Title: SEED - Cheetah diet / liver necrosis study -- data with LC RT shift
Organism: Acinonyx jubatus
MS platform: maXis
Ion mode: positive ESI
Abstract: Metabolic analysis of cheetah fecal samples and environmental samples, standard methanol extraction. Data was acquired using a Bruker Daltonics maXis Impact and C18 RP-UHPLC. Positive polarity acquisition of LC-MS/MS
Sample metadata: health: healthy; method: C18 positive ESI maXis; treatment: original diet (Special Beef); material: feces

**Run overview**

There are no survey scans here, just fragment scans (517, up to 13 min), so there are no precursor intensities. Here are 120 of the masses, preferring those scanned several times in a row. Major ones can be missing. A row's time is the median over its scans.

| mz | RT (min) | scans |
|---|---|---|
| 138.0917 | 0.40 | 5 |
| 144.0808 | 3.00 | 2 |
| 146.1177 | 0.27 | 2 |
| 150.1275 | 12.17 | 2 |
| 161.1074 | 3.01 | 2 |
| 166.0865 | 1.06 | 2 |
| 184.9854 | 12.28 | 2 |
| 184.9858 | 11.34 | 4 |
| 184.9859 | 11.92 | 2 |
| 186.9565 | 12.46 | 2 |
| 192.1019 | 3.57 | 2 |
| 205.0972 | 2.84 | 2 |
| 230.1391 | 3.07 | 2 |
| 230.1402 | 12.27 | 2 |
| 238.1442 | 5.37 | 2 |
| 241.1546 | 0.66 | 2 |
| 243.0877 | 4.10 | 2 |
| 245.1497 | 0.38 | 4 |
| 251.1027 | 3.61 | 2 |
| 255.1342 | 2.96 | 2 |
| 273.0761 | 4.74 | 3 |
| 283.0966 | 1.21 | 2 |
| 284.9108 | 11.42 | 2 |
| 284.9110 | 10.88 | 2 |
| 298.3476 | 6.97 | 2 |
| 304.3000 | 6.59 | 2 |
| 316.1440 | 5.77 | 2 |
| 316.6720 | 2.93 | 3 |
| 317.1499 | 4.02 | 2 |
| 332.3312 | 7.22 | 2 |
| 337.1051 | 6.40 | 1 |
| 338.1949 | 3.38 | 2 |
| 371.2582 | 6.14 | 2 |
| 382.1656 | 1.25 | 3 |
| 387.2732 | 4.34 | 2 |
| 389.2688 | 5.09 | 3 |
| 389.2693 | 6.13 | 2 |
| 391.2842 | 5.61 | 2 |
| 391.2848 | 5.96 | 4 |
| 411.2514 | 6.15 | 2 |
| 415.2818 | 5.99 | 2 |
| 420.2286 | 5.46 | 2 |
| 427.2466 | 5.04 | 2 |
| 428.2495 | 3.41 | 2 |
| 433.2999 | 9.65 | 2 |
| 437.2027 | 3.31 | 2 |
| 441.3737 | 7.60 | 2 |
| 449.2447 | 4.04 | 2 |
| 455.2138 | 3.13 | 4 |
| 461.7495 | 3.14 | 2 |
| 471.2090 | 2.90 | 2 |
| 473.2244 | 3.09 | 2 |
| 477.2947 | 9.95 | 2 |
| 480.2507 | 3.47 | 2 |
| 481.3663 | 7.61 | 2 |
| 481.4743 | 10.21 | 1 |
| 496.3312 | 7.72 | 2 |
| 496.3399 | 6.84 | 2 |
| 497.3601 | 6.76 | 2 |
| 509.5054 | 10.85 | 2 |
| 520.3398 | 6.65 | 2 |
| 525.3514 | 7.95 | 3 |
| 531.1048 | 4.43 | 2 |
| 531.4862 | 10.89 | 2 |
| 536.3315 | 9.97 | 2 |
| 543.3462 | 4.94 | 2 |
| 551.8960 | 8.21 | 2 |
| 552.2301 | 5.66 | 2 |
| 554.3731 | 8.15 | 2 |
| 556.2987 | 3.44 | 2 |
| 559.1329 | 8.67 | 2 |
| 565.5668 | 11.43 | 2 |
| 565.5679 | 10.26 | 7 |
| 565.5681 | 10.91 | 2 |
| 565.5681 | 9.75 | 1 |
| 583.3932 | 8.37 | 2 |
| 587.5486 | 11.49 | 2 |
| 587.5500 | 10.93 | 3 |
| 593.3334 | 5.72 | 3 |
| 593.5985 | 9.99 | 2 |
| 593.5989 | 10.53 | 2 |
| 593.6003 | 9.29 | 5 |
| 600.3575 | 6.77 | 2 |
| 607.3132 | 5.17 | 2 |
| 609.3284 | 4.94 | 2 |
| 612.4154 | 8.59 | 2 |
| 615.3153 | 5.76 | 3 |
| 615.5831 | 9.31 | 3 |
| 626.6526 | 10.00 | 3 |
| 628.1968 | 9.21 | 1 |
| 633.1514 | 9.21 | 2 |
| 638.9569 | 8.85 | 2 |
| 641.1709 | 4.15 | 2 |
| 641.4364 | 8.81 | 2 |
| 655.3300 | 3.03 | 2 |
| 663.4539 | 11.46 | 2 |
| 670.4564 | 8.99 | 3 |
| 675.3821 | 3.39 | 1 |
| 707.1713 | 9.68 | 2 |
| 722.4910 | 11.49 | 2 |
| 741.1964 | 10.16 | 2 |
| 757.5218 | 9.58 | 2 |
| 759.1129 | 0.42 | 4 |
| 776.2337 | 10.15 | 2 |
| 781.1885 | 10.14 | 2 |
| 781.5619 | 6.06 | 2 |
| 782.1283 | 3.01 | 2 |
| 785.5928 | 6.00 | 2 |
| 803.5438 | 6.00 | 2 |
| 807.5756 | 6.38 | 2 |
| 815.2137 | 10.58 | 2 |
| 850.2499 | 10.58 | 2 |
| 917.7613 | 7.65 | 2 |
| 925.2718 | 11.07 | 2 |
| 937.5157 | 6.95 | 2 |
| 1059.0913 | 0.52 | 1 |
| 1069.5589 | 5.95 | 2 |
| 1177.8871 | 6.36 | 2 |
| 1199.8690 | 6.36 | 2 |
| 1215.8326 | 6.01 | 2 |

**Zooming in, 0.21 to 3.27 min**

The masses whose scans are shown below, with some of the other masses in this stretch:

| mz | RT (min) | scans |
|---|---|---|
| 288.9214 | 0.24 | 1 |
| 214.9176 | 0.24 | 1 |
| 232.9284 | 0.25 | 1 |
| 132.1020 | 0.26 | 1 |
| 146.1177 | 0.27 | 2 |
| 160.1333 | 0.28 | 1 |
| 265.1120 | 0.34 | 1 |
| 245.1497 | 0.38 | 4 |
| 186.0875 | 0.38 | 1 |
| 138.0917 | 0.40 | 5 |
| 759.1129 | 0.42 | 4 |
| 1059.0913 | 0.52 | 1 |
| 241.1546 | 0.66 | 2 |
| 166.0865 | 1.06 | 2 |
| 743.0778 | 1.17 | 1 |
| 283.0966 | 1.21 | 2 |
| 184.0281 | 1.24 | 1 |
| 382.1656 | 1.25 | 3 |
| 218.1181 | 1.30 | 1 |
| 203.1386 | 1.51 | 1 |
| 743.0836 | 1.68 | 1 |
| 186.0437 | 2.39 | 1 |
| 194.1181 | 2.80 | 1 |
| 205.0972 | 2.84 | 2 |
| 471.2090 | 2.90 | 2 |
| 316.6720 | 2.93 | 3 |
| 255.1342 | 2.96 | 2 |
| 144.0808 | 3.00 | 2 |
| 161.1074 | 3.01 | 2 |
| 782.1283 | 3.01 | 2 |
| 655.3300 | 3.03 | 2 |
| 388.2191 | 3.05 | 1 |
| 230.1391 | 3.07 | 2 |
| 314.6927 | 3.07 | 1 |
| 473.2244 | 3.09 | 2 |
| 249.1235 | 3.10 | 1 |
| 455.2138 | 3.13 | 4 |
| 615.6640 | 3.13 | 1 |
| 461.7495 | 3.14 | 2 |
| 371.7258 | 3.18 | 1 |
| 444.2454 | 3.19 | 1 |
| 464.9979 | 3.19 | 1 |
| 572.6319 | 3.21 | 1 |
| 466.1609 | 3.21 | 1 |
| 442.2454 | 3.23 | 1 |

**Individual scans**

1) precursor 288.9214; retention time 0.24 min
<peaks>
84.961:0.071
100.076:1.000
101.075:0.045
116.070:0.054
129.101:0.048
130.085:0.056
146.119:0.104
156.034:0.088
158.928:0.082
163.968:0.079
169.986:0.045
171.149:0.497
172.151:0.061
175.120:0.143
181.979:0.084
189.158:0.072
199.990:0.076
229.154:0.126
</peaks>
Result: No confident match or formula.

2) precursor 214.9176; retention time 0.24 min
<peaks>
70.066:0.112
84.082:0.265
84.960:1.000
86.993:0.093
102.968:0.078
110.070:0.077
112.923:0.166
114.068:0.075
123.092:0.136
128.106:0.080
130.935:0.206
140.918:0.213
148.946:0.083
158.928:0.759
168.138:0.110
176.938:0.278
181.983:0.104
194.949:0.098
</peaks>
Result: Neutral losses: C2H2O3 to 140.918.

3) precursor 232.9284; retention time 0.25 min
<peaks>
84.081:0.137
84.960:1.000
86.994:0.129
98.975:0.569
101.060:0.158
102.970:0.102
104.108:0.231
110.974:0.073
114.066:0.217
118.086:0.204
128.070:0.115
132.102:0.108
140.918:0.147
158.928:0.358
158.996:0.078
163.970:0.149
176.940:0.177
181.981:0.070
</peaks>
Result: Likely inorganic or metal-containing ion. This scan alone may not settle the call. Estimated probability 0.78.

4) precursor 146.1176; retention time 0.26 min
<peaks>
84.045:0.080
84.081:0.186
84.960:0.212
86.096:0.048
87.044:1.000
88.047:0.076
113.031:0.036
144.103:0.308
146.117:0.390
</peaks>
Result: [M]+ of C7H16NO2; best candidate, uncertain: Acetylcholine, CC(=O)OCC[N+](C)(C)C. Estimated probability 0.56.
Candidates for C7H16NO2 [M]+, with the chance of each:
Acetylcholine, CC(=O)OCC[N+](C)(C)C, p=0.56
Deoxycarnitine, C[N+](C)(C)CCCC(=O)O, p=0.09
not listed, p=0.35
Fragment ions:
146.117: C7H16NO2+ (precursor)
87.044: C4H7O2+ loss of C3H9N
86.096: C5H12N+ loss of C2H4O2
84.081: C5H10N+ loss of C2H6O2
84.045: C4H6NO+

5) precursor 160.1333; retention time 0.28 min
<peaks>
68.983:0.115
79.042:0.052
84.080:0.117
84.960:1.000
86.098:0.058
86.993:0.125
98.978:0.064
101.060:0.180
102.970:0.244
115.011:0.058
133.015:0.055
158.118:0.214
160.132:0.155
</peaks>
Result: Composition C8H18NO2+; not identified further. This scan alone may not settle the call. Much of the strong signal is not assigned to this ion.

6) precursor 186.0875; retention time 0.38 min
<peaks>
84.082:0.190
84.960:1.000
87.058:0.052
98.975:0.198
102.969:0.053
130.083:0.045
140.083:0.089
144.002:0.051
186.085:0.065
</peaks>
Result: Tentative composition C7H12N3O3+. The call may need more than this one scan. Much of the strong signal is not assigned to this ion.

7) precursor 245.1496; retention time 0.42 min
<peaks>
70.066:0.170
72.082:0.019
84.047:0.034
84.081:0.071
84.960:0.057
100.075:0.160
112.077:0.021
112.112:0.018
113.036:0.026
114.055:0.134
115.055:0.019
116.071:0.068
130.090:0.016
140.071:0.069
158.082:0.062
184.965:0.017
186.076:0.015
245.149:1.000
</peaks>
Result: Ion C11H21N2O4+, likely [M]+ of C11H21N2O4; structure open. Estimated probability 0.90.
Candidates for C11H21N2O4 [M]+, with the chance of each:
C[N+](C)(C)C(CO)C(=O)N1CCCC1C(=O)O (in silico), p=0.18
not listed, p=0.82
Fragment ions:
245.149: C11H21N2O4+ (precursor)
186.076: C8H12NO4+ loss of C3H9N
158.082: C7H12NO3+ loss of C4H9NO
140.071: C7H10NO2+
116.071: C5H10NO2+
114.055: C5H8NO2+
112.112: C7H14N+
112.077: C6H10NO+
100.075: C5H10NO+
84.081: C5H10N+
72.082: C4H10N+
70.066: C4H8N+

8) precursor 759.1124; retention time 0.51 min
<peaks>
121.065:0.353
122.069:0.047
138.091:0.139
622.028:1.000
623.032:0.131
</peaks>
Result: Fragments with one fitting formula: 138.091 C8H12NO+, 121.065 C8H9O+.

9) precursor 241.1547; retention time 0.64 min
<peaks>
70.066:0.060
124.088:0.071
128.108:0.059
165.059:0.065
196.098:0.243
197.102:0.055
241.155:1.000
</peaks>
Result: Tentative composition C12H21N2O3+. This scan alone may not settle the call.

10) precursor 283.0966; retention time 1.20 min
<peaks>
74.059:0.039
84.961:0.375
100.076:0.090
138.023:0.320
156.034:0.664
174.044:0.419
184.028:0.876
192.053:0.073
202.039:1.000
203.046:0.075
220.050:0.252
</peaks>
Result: Probably not a sample metabolite as such: calcium adduct ion, CaC11H19N2O4+. Estimated probability 0.78.

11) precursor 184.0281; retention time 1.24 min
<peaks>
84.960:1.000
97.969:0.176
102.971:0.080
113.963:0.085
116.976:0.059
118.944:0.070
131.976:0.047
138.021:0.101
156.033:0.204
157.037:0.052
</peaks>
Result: Likely inorganic or metal-containing ion. Estimated probability 0.80.

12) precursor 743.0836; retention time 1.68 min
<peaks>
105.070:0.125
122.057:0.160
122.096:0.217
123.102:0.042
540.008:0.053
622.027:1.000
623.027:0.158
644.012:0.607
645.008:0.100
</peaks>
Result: Fragments with one fitting formula: 122.096 C8H12N+, 105.070 C8H9+.

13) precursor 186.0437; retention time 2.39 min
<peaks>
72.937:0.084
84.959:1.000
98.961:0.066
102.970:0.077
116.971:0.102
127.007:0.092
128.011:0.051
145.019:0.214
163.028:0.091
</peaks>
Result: Probably not a sample metabolite as such: calcium adduct ion, CaC6H12NO3+. Estimated probability 0.84.

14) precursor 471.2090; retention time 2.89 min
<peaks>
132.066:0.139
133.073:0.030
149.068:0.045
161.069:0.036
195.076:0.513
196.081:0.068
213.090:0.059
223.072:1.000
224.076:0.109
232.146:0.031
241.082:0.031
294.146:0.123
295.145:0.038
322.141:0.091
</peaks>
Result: Tentative formulas, best first: C20H31N4O9+ 0.14. Fragments with one fitting formula: 132.066 C5H10NO3+.

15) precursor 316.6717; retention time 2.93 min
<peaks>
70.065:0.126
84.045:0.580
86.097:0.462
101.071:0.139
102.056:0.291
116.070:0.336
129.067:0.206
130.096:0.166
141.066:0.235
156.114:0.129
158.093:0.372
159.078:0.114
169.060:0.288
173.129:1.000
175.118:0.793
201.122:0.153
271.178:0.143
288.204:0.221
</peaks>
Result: Fragments with one fitting formula: 116.070 C5H10NO2+, 102.056 C4H8NO2+, 101.071 C4H9N2O+, 86.097 C5H12N+, 84.045 C4H6NO+, 70.065 C4H8N+. Often a marker: 86.097 (leucine or isoleucine immonium), 84.045 (glutamate or glutamine fragment); isomers are possible.

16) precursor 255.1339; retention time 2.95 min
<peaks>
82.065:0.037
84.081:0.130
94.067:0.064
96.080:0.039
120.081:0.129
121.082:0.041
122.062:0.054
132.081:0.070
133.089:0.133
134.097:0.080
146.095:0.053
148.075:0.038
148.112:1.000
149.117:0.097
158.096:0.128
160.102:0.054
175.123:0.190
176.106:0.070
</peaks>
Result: Ion C12H19N2O4+, likely [M+H]+ of C12H18N2O4; structure open. Estimated probability 0.89.
Fragment ions:
175.123: C11H15N2+ loss of CH4O4
158.096: C11H12N+
148.112: C10H14N+
134.097: C9H12N+
133.089: C9H11N+•
132.081: C9H10N+
120.081: C8H10N+
84.081: C5H10N+

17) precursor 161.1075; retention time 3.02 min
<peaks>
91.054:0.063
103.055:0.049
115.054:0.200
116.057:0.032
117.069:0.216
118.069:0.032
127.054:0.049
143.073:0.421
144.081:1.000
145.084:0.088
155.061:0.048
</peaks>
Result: Likely Tryptamine, NCCc1c[nH]c2ccccc12 (C10H12N2, [M+H]+). Estimated probability 0.83.
Candidates for C10H12N2 [M+H]+, with the chance of each:
Tryptamine, NCCc1c[nH]c2ccccc12, p=0.83
not listed, p=0.17
Fragment ions:
144.081: C10H10N+ loss of NH3
143.073: C10H9N+•
117.069: C9H9+ loss of CH4N2
115.054: C9H7+ loss of CH6N2
103.055: C8H7+ loss of C2H6N2
91.054: C7H7+ loss of C3H6N2

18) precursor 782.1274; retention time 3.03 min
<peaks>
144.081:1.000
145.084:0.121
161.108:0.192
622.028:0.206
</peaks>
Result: Fragments with one fitting formula: 161.108 C10H13N2+, 144.081 C10H10N+.

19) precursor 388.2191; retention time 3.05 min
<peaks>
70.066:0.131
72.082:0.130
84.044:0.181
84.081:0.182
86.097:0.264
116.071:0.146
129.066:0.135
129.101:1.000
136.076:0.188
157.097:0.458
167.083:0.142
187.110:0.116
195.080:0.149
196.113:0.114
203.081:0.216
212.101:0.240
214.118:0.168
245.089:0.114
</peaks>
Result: Ion C16H30N5O6+, likely [M+H]+ of C16H29N5O6; structure open. This scan alone may not settle the call. Estimated probability 0.85.
Fragment ions:
245.089: C8H13N4O5+
214.118: C9H16N3O3+
203.081: C11H11N2O2+
196.113: C14H14N+
187.110: C11H13N3+•
157.097: C7H13N2O2+
136.076: C8H10NO+
129.101: C6H13N2O+
129.066: C5H9N2O2+
116.071: C5H10NO2+
86.097: C5H12N+
84.081: C5H10N+
84.044: C4H6NO+
70.066: C4H8N+

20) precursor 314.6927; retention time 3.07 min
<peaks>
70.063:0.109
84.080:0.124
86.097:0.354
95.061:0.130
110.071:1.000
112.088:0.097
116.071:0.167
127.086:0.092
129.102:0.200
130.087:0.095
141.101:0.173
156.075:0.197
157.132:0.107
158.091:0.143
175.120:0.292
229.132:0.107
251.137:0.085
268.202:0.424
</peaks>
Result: Fragments with one fitting formula: 110.071 C5H8N3+, 95.061 C5H7N2+. Often a marker: 110.071 (histidine immonium); isomers are possible.

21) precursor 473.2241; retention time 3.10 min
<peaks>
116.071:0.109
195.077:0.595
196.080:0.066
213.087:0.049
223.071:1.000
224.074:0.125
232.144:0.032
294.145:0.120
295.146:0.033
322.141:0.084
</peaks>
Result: Tentative composition C20H33N4O9+. This ion alone may not settle the call. Estimated probability 0.54.
Fragment ions:
322.141: C15H20N3O5+
294.145: C14H20N3O4+
223.071: C10H11N2O4+
213.087: C9H13N2O4+
195.077: C9H11N2O3+
116.071: C5H10NO2+

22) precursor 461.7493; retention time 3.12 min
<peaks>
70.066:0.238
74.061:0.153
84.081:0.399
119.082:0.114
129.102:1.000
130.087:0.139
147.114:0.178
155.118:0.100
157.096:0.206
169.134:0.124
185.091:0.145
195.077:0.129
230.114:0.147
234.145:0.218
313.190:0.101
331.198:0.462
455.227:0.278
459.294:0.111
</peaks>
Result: Fragments with one fitting formula: 169.134 C9H17N2O+, 155.118 C8H15N2O+, 130.087 C6H12NO2+, 129.102 C6H13N2O+, 119.082 C4H11N2O2+, 84.081 C5H10N+. Often a marker: 84.081 (lysine or pipecolate immonium); isomers are possible.

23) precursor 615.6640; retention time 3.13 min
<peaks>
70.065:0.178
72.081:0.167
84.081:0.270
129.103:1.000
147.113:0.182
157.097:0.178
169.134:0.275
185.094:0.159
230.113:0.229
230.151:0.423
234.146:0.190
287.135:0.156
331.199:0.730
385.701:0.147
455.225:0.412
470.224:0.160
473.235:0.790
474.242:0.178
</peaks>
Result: Fragments with one fitting formula: 169.134 C9H17N2O+, 147.113 C6H15N2O2+, 129.103 C6H13N2O+, 84.081 C5H10N+, 72.081 C4H10N+, 70.065 C4H8N+. Often a marker: 84.081 (lysine or pipecolate immonium), 70.065 (proline immonium); isomers are possible.

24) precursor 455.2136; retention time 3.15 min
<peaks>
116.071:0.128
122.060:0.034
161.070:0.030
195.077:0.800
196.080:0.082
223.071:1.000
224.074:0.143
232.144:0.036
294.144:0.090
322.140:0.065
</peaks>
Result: Tentative composition C20H31N4O8+. This ion alone may not settle the call. Estimated probability 0.53.
Fragment ions:
322.140: C15H20N3O5+
294.144: C14H20N3O4+
223.071: C10H11N2O4+
195.077: C9H11N2O3+
116.071: C5H10NO2+

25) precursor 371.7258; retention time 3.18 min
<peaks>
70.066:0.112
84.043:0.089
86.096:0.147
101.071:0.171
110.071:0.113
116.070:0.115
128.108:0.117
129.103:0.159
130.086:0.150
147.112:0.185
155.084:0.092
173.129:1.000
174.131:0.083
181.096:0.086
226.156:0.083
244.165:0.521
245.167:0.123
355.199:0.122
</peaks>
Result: Fragments with one fitting formula: 130.086 C6H12NO2+, 129.103 C6H13N2O+, 116.070 C5H10NO2+, 110.071 C5H8N3+, 101.071 C4H9N2O+.

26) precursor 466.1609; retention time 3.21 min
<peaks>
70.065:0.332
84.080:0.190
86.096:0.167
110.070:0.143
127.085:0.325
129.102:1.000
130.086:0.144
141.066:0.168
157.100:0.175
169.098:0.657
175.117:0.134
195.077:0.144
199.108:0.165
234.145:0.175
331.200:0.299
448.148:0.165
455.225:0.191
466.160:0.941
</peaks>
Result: Fragments with one fitting formula: 141.066 C6H9N2O2+, 130.086 C6H12NO2+, 129.102 C6H13N2O+, 86.096 C5H12N+, 70.065 C4H8N+. Often a marker: 86.096 (leucine or isoleucine immonium), 70.065 (proline immonium); isomers are possible.

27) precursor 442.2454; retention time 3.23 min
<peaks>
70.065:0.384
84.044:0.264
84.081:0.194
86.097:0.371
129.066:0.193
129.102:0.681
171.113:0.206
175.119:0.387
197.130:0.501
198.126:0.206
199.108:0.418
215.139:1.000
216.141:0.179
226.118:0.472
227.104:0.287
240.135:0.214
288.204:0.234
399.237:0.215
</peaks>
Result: Fragments with one fitting formula: 171.113 C8H15N2O2+, 129.102 C6H13N2O+, 129.066 C5H9N2O2+, 84.081 C5H10N+, 84.044 C4H6NO+, 70.065 C4H8N+. Often a marker: 84.081 (lysine or pipecolate immonium), 84.044 (glutamate or glutamine fragment), 70.065 (proline immonium); isomers are possible.

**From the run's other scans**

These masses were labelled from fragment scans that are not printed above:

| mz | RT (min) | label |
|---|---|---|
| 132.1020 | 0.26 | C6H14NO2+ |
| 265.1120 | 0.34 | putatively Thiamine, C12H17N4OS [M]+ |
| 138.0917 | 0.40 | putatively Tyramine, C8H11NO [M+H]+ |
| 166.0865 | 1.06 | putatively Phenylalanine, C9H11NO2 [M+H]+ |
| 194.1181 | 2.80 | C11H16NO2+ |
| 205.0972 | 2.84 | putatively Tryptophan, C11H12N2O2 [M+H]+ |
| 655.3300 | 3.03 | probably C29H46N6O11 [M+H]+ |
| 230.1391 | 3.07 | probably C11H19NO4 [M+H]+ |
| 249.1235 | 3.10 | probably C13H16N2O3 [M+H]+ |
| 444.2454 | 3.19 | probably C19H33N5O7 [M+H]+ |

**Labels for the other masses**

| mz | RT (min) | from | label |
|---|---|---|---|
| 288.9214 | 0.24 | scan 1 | no label |
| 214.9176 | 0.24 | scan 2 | no label |
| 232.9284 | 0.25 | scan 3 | probably an inorganic or metal-containing ion |
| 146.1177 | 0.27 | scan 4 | tentatively Acetylcholine, C7H16NO2 [M]+ |
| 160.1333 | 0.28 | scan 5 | probably C8H18NO2+ (the spectrum may be mixed) |
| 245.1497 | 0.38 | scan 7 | probably C11H21N2O4 [M]+ |
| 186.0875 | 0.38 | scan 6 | tentatively C7H12N3O3+ (the spectrum may be mixed) |
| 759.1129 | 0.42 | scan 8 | no label |
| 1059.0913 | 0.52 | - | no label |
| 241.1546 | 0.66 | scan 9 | tentatively C12H21N2O3+ |
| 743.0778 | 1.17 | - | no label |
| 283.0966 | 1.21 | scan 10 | probably a calcium adduct ion |
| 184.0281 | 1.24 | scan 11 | probably an inorganic or metal-containing ion |
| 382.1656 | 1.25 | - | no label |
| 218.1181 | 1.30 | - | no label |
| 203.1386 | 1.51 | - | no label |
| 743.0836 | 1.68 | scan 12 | no label |
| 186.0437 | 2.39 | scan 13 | probably a calcium adduct ion |
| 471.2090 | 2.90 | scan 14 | no label |
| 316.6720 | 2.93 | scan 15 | no label |
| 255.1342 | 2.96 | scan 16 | probably C12H18N2O4 [M+H]+ |
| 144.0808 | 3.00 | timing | probably [M+H-NH3]+ of the molecule that gives 161.1074 (likely Tryptamine) |
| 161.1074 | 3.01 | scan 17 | likely Tryptamine, C10H12N2 [M+H]+ |
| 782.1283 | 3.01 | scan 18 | no label |
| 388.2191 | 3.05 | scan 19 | probably C16H29N5O6 [M+H]+ |
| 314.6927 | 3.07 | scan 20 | no label |
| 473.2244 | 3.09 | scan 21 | tentatively C20H33N4O9+ |
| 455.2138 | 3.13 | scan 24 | tentatively C20H31N4O8+ |
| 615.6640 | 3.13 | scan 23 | no label |
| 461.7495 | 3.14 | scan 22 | no label |
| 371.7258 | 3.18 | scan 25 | no label |
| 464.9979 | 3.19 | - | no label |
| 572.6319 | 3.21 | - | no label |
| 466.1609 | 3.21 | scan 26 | no label |
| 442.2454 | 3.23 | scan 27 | no label |

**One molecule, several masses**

- At 3.01 min, 2 masses probably come from one molecule, likely Tryptamine (C10H12N2): 161.1074 [M+H]+ and 144.0808 [M+H-NH3]+.